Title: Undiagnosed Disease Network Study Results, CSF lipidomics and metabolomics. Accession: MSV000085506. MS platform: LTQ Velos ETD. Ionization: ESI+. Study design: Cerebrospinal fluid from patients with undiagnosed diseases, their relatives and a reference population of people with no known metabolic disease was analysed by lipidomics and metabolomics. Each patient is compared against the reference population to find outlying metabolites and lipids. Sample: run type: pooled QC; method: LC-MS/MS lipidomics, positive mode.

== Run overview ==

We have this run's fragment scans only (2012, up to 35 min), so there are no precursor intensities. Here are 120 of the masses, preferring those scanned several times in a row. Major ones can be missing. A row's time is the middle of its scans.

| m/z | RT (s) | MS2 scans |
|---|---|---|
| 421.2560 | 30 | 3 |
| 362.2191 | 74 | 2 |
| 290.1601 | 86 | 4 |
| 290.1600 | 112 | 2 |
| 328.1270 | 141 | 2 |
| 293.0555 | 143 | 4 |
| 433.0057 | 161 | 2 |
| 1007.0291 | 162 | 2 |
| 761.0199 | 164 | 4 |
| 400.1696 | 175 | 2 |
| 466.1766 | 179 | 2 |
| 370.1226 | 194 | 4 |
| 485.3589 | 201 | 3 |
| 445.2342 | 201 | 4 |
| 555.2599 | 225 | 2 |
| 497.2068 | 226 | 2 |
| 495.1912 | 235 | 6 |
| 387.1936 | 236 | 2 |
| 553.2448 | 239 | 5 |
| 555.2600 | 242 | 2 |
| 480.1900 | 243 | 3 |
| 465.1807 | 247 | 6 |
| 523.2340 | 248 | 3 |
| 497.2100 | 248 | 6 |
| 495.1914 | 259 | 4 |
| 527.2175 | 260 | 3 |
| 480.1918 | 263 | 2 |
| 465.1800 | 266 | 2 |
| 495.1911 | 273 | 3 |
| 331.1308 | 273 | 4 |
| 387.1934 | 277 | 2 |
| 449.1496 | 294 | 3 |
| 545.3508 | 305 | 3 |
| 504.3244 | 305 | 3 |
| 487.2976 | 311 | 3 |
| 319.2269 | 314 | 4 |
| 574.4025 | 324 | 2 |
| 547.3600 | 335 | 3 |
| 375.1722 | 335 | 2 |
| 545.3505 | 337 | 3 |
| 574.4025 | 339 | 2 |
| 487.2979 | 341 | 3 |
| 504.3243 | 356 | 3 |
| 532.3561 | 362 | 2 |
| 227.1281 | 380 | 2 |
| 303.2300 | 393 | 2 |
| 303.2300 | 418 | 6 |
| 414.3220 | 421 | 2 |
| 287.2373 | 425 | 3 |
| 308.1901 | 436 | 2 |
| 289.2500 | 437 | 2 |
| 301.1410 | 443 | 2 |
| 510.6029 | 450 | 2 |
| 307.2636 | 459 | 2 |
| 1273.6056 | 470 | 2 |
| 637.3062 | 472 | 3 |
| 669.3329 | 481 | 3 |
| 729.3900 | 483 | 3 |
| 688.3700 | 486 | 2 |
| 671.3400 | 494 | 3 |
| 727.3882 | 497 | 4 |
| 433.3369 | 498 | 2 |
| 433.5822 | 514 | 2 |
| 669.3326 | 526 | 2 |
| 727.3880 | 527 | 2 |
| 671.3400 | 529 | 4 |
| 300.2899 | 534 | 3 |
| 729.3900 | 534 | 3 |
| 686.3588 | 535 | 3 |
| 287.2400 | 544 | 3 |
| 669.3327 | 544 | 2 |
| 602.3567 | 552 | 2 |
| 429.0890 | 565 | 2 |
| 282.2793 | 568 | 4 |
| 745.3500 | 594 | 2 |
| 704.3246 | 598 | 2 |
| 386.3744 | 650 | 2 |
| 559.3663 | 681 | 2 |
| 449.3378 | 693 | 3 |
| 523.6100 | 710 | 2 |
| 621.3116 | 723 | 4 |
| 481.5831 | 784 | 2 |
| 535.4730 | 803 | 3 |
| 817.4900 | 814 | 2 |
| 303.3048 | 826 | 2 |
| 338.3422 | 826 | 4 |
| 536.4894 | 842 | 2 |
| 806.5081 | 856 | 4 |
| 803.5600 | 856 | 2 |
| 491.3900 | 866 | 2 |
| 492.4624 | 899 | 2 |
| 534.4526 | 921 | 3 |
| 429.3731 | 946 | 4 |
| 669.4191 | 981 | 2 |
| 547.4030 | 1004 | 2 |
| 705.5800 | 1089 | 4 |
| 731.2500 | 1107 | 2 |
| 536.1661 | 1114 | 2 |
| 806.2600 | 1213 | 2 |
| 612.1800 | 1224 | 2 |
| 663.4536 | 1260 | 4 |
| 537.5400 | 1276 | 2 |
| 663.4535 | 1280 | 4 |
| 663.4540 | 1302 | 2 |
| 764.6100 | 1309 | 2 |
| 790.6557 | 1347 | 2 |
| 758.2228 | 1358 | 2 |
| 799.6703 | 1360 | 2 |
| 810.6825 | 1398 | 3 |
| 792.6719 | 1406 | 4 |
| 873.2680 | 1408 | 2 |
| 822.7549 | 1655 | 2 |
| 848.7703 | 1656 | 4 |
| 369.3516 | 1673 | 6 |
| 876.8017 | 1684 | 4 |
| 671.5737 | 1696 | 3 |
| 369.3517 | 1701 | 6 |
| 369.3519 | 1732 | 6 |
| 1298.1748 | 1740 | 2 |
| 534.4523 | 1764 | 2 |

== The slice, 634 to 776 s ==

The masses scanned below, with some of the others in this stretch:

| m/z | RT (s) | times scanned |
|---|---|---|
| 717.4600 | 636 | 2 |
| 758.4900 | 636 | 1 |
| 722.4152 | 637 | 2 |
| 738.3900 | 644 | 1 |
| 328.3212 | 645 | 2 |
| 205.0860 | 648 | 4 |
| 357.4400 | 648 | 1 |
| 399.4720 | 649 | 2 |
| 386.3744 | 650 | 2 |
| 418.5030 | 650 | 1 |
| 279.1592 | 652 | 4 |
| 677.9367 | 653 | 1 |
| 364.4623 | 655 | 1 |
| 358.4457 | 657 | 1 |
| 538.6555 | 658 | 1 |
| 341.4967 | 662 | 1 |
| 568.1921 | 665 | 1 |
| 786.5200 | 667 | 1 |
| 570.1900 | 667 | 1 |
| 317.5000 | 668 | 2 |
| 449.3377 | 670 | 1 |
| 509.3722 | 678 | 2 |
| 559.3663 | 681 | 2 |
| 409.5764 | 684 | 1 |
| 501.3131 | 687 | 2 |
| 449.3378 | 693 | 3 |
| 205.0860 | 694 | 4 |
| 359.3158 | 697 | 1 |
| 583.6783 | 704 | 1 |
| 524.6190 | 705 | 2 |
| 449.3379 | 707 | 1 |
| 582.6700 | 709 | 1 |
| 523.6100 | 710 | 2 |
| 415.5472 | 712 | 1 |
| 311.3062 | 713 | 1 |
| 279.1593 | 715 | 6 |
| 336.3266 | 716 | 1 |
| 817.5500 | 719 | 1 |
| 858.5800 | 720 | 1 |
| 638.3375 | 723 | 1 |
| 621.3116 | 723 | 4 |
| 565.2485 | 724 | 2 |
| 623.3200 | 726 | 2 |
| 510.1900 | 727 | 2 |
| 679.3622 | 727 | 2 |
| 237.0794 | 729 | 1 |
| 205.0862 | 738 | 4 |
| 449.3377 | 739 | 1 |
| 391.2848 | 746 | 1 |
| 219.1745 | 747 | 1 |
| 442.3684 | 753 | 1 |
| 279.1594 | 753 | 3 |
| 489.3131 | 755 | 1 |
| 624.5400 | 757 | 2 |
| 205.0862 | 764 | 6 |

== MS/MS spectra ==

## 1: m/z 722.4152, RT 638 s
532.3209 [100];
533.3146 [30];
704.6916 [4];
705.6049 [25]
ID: Tentatively Antioxidant TH-1790, Cc1cc(C(C)(C)C)c(O)c(C)c1Cn1c(=O)n(Cc2c(C)cc(C(C)(C)C)c(O)c2C)c(=O)n(Cc2c(C)cc(C(C)(C)C)c(O)c2C)c1=O (C42H57N3O6, [M+Na]+). A better scan would help confirm this.
Peak assignments: 533.3146: C34H42N2NaO2+
Structure candidates for C42H57N3O6 [M+Na]+, most likely first: 0.53 Antioxidant TH-1790, Cc1cc(C(C)(C)C)c(O)c(C)c1Cn1c(=O)n(Cc2c(C)cc(C(C)(C)C)c(O)c2C)c(=O)n(Cc2c(C)cc(C(C)(C)C)c(O)c2C)c1=O; 0.03 CCc1cc(Cn2c(=O)n(Cc3cc(CC)c(O)c(C(C)(C)C)c3)c(=O)n(Cc3cc(CC)c(O)c(C(C)(C)C)c3)c2=O)cc(C(C)(C)C)c1O; 0.03 CC(C)c1cc(Cn2c(=O)n(Cc3cc(C(C)C)c(O)c(C(C)C)c3)c(=O)n(Cc3cc(C(C)C)c(O)c(C(C)C)c3)c2=O)cc(C(C)C)c1O; 0.41 none of these

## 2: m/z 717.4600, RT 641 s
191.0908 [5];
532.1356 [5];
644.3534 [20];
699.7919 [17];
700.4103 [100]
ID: Elutes with scan 1, and together they fit one molecule, C42H57N3O6, as [M+Na]+ there and [M+NH4]+ here. The ion is then C42H61N4O6+.

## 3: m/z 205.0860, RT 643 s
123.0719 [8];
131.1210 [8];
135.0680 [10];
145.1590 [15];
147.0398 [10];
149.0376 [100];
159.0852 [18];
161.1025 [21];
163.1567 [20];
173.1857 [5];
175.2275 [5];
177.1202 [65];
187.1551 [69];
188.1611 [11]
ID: Ion formula probably C12H13O3+. A better scan would help confirm this. Some main peaks are unassigned, so the spectrum may be mixed.

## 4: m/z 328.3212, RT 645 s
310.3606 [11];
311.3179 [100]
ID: Ion formula probably C20H42NO2+.

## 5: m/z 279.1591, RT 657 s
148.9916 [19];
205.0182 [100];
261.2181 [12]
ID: The ion is C16H23O4+. A better scan would help confirm this. Some main peaks are unassigned, so the spectrum may be mixed.

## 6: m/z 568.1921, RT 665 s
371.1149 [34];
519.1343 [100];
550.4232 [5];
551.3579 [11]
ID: Likely siloxane background ion. A better scan would help confirm this.

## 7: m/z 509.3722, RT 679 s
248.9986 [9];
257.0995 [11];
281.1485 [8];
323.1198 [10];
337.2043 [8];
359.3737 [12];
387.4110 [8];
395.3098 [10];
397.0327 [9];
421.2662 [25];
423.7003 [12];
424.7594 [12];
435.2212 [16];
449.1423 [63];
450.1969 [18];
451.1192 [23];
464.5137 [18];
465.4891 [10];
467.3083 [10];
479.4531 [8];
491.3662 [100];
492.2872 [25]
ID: Ion formula probably C25H54N2O6P+.

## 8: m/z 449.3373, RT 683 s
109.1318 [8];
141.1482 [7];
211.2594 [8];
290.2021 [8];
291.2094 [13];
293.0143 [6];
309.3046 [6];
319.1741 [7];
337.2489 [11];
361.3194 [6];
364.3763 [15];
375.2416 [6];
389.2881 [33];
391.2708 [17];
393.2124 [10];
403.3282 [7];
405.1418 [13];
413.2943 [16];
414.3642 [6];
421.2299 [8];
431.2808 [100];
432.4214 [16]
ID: Ion formula probably C26H45N2O4+. A better scan would help confirm this.

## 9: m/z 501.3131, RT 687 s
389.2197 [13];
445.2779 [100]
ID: Ion formula probably C30H46O4P+. A better scan would help confirm this. Some main peaks are unassigned, so the spectrum may be mixed.

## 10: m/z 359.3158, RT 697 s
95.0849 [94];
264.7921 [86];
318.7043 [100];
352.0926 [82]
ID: The ion is C21H43O4+. A better scan would help confirm this.

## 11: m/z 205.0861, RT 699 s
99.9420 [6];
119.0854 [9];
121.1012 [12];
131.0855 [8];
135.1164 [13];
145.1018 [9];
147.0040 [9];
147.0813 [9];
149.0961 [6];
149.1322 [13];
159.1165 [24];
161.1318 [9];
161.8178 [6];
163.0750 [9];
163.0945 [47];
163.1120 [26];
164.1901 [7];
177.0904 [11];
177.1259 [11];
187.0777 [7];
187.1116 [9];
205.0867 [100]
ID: Ion formula probably C12H13O3+. A better scan would help confirm this.

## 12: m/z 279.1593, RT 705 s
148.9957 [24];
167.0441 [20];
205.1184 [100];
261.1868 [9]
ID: The ion is C16H23O4+. A better scan would help confirm this. Some main peaks are unassigned, so the spectrum may be mixed.

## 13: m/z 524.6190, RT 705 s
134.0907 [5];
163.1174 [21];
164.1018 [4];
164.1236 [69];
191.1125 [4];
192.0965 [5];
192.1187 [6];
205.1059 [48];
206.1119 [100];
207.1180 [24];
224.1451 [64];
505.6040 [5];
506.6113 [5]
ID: Likely inorganic or metal-containing ion. A better scan would help confirm this.

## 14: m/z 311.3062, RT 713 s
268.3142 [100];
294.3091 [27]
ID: The ion is C19H39N2O+. A better scan would help confirm this. Some main peaks are unassigned, so the spectrum may be mixed.

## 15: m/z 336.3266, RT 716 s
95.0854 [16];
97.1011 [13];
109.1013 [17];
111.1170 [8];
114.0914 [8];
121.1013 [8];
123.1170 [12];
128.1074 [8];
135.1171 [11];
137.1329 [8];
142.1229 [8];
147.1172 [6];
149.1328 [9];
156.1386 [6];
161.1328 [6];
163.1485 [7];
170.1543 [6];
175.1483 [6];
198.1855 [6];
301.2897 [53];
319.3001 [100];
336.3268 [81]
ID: The ion is C22H42NO+.
Peak assignments: 95.0854: C7H11+; 97.1011: C7H13+; 109.1013: C8H13+; 111.1170: C8H15+; 114.0914: C6H12NO+; 121.1013: C9H13+; 123.1170: C9H15+; 128.1074: C7H14NO+; 135.1171: C10H15+; 137.1329: C10H17+; 142.1229: C8H16NO+; 147.1172: C11H15+; 149.1328: C11H17+; 156.1386: C9H18NO+; 161.1328: C12H17+; 163.1485: C12H19+; 170.1543: C10H20NO+; 175.1483: C13H19+; 198.1855: C12H24NO+; 301.2897: C22H37+ (loss of H2O + NH3); 319.3001: C22H39O+ (loss of NH3); 336.3268: C22H42NO+ (precursor)

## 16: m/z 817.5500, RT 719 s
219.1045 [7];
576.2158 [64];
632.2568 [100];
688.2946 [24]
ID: Ion formula probably C48H73N4O7+. A better scan would help confirm this. Some main peaks are unassigned, so the spectrum may be mixed.

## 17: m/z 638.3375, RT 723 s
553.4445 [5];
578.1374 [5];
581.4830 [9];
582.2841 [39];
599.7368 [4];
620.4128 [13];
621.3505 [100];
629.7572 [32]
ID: Ion formula probably C33H54NO7P2+. This ion alone may not settle the call. Some main peaks are unassigned, so the spectrum may be mixed.

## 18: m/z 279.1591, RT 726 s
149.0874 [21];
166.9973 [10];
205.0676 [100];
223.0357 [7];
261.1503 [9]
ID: The ion is C16H23O4+. A better scan would help confirm this. Some main peaks are unassigned, so the spectrum may be mixed.

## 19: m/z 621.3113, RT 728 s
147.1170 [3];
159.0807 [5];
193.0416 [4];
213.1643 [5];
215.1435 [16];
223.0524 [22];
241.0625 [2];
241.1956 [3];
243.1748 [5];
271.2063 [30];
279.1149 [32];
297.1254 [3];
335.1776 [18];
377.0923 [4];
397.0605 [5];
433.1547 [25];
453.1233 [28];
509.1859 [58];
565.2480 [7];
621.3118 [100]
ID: Ion C33H51O7P2+, likely [M+H]+ of C33H50O7P2; structure open.
Peak assignments: 147.1170: C11H15+; 159.0807: C11H11O+; 213.1643: C16H21+; 215.1435: C15H19O+; 223.0524: C11H12O3P+; 241.0625: C11H14O4P+; 241.1956: C18H25+; 243.1748: C17H23O+; 271.2063: C19H27O+; 279.1149: C15H20O3P+; 297.1254: C15H22O4P+; 335.1776: C19H28O3P+; 377.0923: C15H23O7P2+; 397.0605: C17H19O7P2+; 433.1547: C19H31O7P2+; 453.1233: C21H27O7P2+; 509.1859: C25H35O7P2+; 565.2480: C29H43O7P2+ (loss of C4H8); 621.3118: C33H51O7P2+ (precursor)

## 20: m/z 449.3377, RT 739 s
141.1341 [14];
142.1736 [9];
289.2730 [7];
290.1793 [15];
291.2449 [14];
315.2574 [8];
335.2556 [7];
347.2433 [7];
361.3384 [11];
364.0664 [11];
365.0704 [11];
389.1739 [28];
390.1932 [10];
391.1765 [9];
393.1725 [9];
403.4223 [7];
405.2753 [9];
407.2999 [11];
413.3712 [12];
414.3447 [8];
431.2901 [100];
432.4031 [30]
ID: Ion formula probably C26H45N2O4+. A better scan would help confirm this.

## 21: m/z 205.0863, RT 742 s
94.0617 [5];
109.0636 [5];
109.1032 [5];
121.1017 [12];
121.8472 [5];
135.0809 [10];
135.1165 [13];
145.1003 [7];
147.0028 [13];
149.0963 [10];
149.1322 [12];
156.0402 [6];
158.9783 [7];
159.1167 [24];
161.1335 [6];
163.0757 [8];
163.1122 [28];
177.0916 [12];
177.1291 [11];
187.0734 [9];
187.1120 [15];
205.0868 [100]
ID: Ion formula probably C12H13O3+. A better scan would help confirm this.

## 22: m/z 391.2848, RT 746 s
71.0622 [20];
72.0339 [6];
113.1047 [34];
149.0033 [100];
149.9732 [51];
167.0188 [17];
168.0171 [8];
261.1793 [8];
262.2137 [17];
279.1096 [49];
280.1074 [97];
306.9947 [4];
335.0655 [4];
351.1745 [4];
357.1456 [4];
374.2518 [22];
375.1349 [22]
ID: Ion formula probably C24H39O4+. A better scan would help confirm this. Some main peaks are unassigned, so the spectrum may be mixed.

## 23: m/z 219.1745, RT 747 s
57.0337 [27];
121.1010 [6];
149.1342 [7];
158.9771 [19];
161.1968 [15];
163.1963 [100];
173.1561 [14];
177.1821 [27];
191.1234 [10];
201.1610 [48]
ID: Ion formula probably C15H23O+. A better scan would help confirm this.

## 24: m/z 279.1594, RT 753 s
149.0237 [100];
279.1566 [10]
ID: Ion C16H23O4+, likely [M+H]+ of C16H22O4; structure open.
Peak assignments: 149.0237: C8H5O3+; 279.1566: C16H23O4+ (precursor)
Structure candidates for C16H22O4 [M+H]+, most likely first: 0.47 Dibutyl phthalate, CCCCOC(=O)c1ccccc1C(=O)OCCCC; 0.06 Diisobutyl phthalate, CC(C)COC(=O)c1ccccc1C(=O)OCC(C)C; 0.05 Octyl hydrogen phthalate, CCCCCCCCOC(=O)c1ccccc1C(=O)O; 0.42 none of these

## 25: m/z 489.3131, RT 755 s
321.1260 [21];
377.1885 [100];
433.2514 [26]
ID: Ion C29H46O4P+, likely [M+H]+ of C29H45O4P; structure open.
Peak assignments: 321.1260: C17H22O4P+; 377.1885: C21H30O4P+; 433.2514: C25H38O4P+ (loss of C4H8)
Structure candidates for C29H45O4P [M+H]+, most likely first: 0.37 bis(2,4-ditert-butylphenyl) methyl phosphate, COP(=O)(Oc1ccc(C(C)(C)C)cc1C(C)(C)C)Oc1ccc(C(C)(C)C)cc1C(C)(C)C; 0.63 none of these

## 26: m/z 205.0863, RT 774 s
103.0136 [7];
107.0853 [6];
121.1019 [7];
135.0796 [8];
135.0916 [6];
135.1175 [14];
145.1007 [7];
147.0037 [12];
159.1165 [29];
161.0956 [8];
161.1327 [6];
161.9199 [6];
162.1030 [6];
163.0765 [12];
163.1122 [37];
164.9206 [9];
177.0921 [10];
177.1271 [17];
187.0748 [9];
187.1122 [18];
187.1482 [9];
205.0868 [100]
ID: Ion formula probably C12H13O3+. A better scan would help confirm this.

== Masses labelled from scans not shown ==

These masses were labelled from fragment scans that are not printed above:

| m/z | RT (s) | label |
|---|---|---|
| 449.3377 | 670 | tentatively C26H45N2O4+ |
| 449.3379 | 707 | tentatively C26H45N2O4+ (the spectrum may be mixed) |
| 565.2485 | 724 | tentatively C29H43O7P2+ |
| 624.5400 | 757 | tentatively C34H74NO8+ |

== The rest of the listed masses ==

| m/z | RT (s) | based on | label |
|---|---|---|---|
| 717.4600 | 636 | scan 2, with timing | probably [M+NH4]+ of the molecule that gives 722.4152 (tentatively Antioxidant TH-1790), usually a lab contaminant |
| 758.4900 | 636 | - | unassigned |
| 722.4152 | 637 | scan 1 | tentatively Antioxidant TH-1790, C42H57N3O6 [M+Na]+, usually a lab contaminant |
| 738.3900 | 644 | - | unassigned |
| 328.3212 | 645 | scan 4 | tentatively C20H42NO2+ |
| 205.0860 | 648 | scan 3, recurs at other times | tentatively C12H13O3+ (the spectrum may be mixed) (perhaps background, or a peak's tail) |
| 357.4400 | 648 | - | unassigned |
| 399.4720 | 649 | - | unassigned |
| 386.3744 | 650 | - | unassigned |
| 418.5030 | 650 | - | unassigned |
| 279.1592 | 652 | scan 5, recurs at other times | probably C16H23O4+ (the spectrum may be mixed) (perhaps background, or a peak's tail) |
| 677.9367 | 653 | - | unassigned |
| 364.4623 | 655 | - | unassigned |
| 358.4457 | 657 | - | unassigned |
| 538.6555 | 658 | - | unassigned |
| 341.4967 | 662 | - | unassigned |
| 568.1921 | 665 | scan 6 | probably a siloxane background ion |
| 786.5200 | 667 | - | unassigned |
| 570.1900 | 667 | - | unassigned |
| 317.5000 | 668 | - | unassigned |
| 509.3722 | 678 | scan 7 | tentatively C25H54N2O6P+ |
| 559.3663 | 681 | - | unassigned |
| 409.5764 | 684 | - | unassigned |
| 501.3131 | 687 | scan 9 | tentatively C30H46O4P+ (the spectrum may be mixed) |
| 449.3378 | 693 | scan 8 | tentatively C26H45N2O4+ |
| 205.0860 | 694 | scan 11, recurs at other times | tentatively C12H13O3+ (perhaps background, or a peak's tail) |
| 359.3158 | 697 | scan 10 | probably C21H43O4+ |
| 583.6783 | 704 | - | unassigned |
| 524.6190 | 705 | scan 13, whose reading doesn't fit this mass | unassigned |
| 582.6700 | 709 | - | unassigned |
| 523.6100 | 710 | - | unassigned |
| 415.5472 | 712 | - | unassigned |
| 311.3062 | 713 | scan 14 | probably C19H39N2O+ (the spectrum may be mixed) |
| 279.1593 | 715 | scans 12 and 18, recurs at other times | probably C16H23O4+ (the spectrum may be mixed) (perhaps background, or a peak's tail) |
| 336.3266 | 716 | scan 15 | C22H42NO+ |
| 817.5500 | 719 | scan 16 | tentatively C48H73N4O7+ (the spectrum may be mixed) |
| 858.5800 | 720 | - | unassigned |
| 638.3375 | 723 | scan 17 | tentatively C33H54NO7P2+ (the spectrum may be mixed) |
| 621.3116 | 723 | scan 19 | probably C33H50O7P2 [M+H]+ |
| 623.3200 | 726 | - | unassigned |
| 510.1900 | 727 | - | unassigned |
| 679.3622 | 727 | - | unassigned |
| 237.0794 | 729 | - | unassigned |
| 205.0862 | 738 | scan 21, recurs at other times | tentatively C12H13O3+ (perhaps background, or a peak's tail) |
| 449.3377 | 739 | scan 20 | tentatively C26H45N2O4+ |
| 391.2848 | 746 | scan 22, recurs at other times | tentatively C24H39O4+ (the spectrum may be mixed) (perhaps background, or a peak's tail) |
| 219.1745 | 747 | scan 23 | tentatively C15H23O+ |
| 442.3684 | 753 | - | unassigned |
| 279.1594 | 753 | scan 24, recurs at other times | probably C16H22O4 [M+H]+ (perhaps background, or a peak's tail) |
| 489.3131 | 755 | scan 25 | probably C29H45O4P [M+H]+ |
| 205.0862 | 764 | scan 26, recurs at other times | tentatively C12H13O3+ (perhaps background, or a peak's tail) |

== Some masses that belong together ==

- At 637 s, 2 masses probably come from one molecule, tentatively Antioxidant TH-1790 (C42H57N3O6), usually a lab contaminant: 722.4152 [M+Na]+ and 717.4600 [M+NH4]+.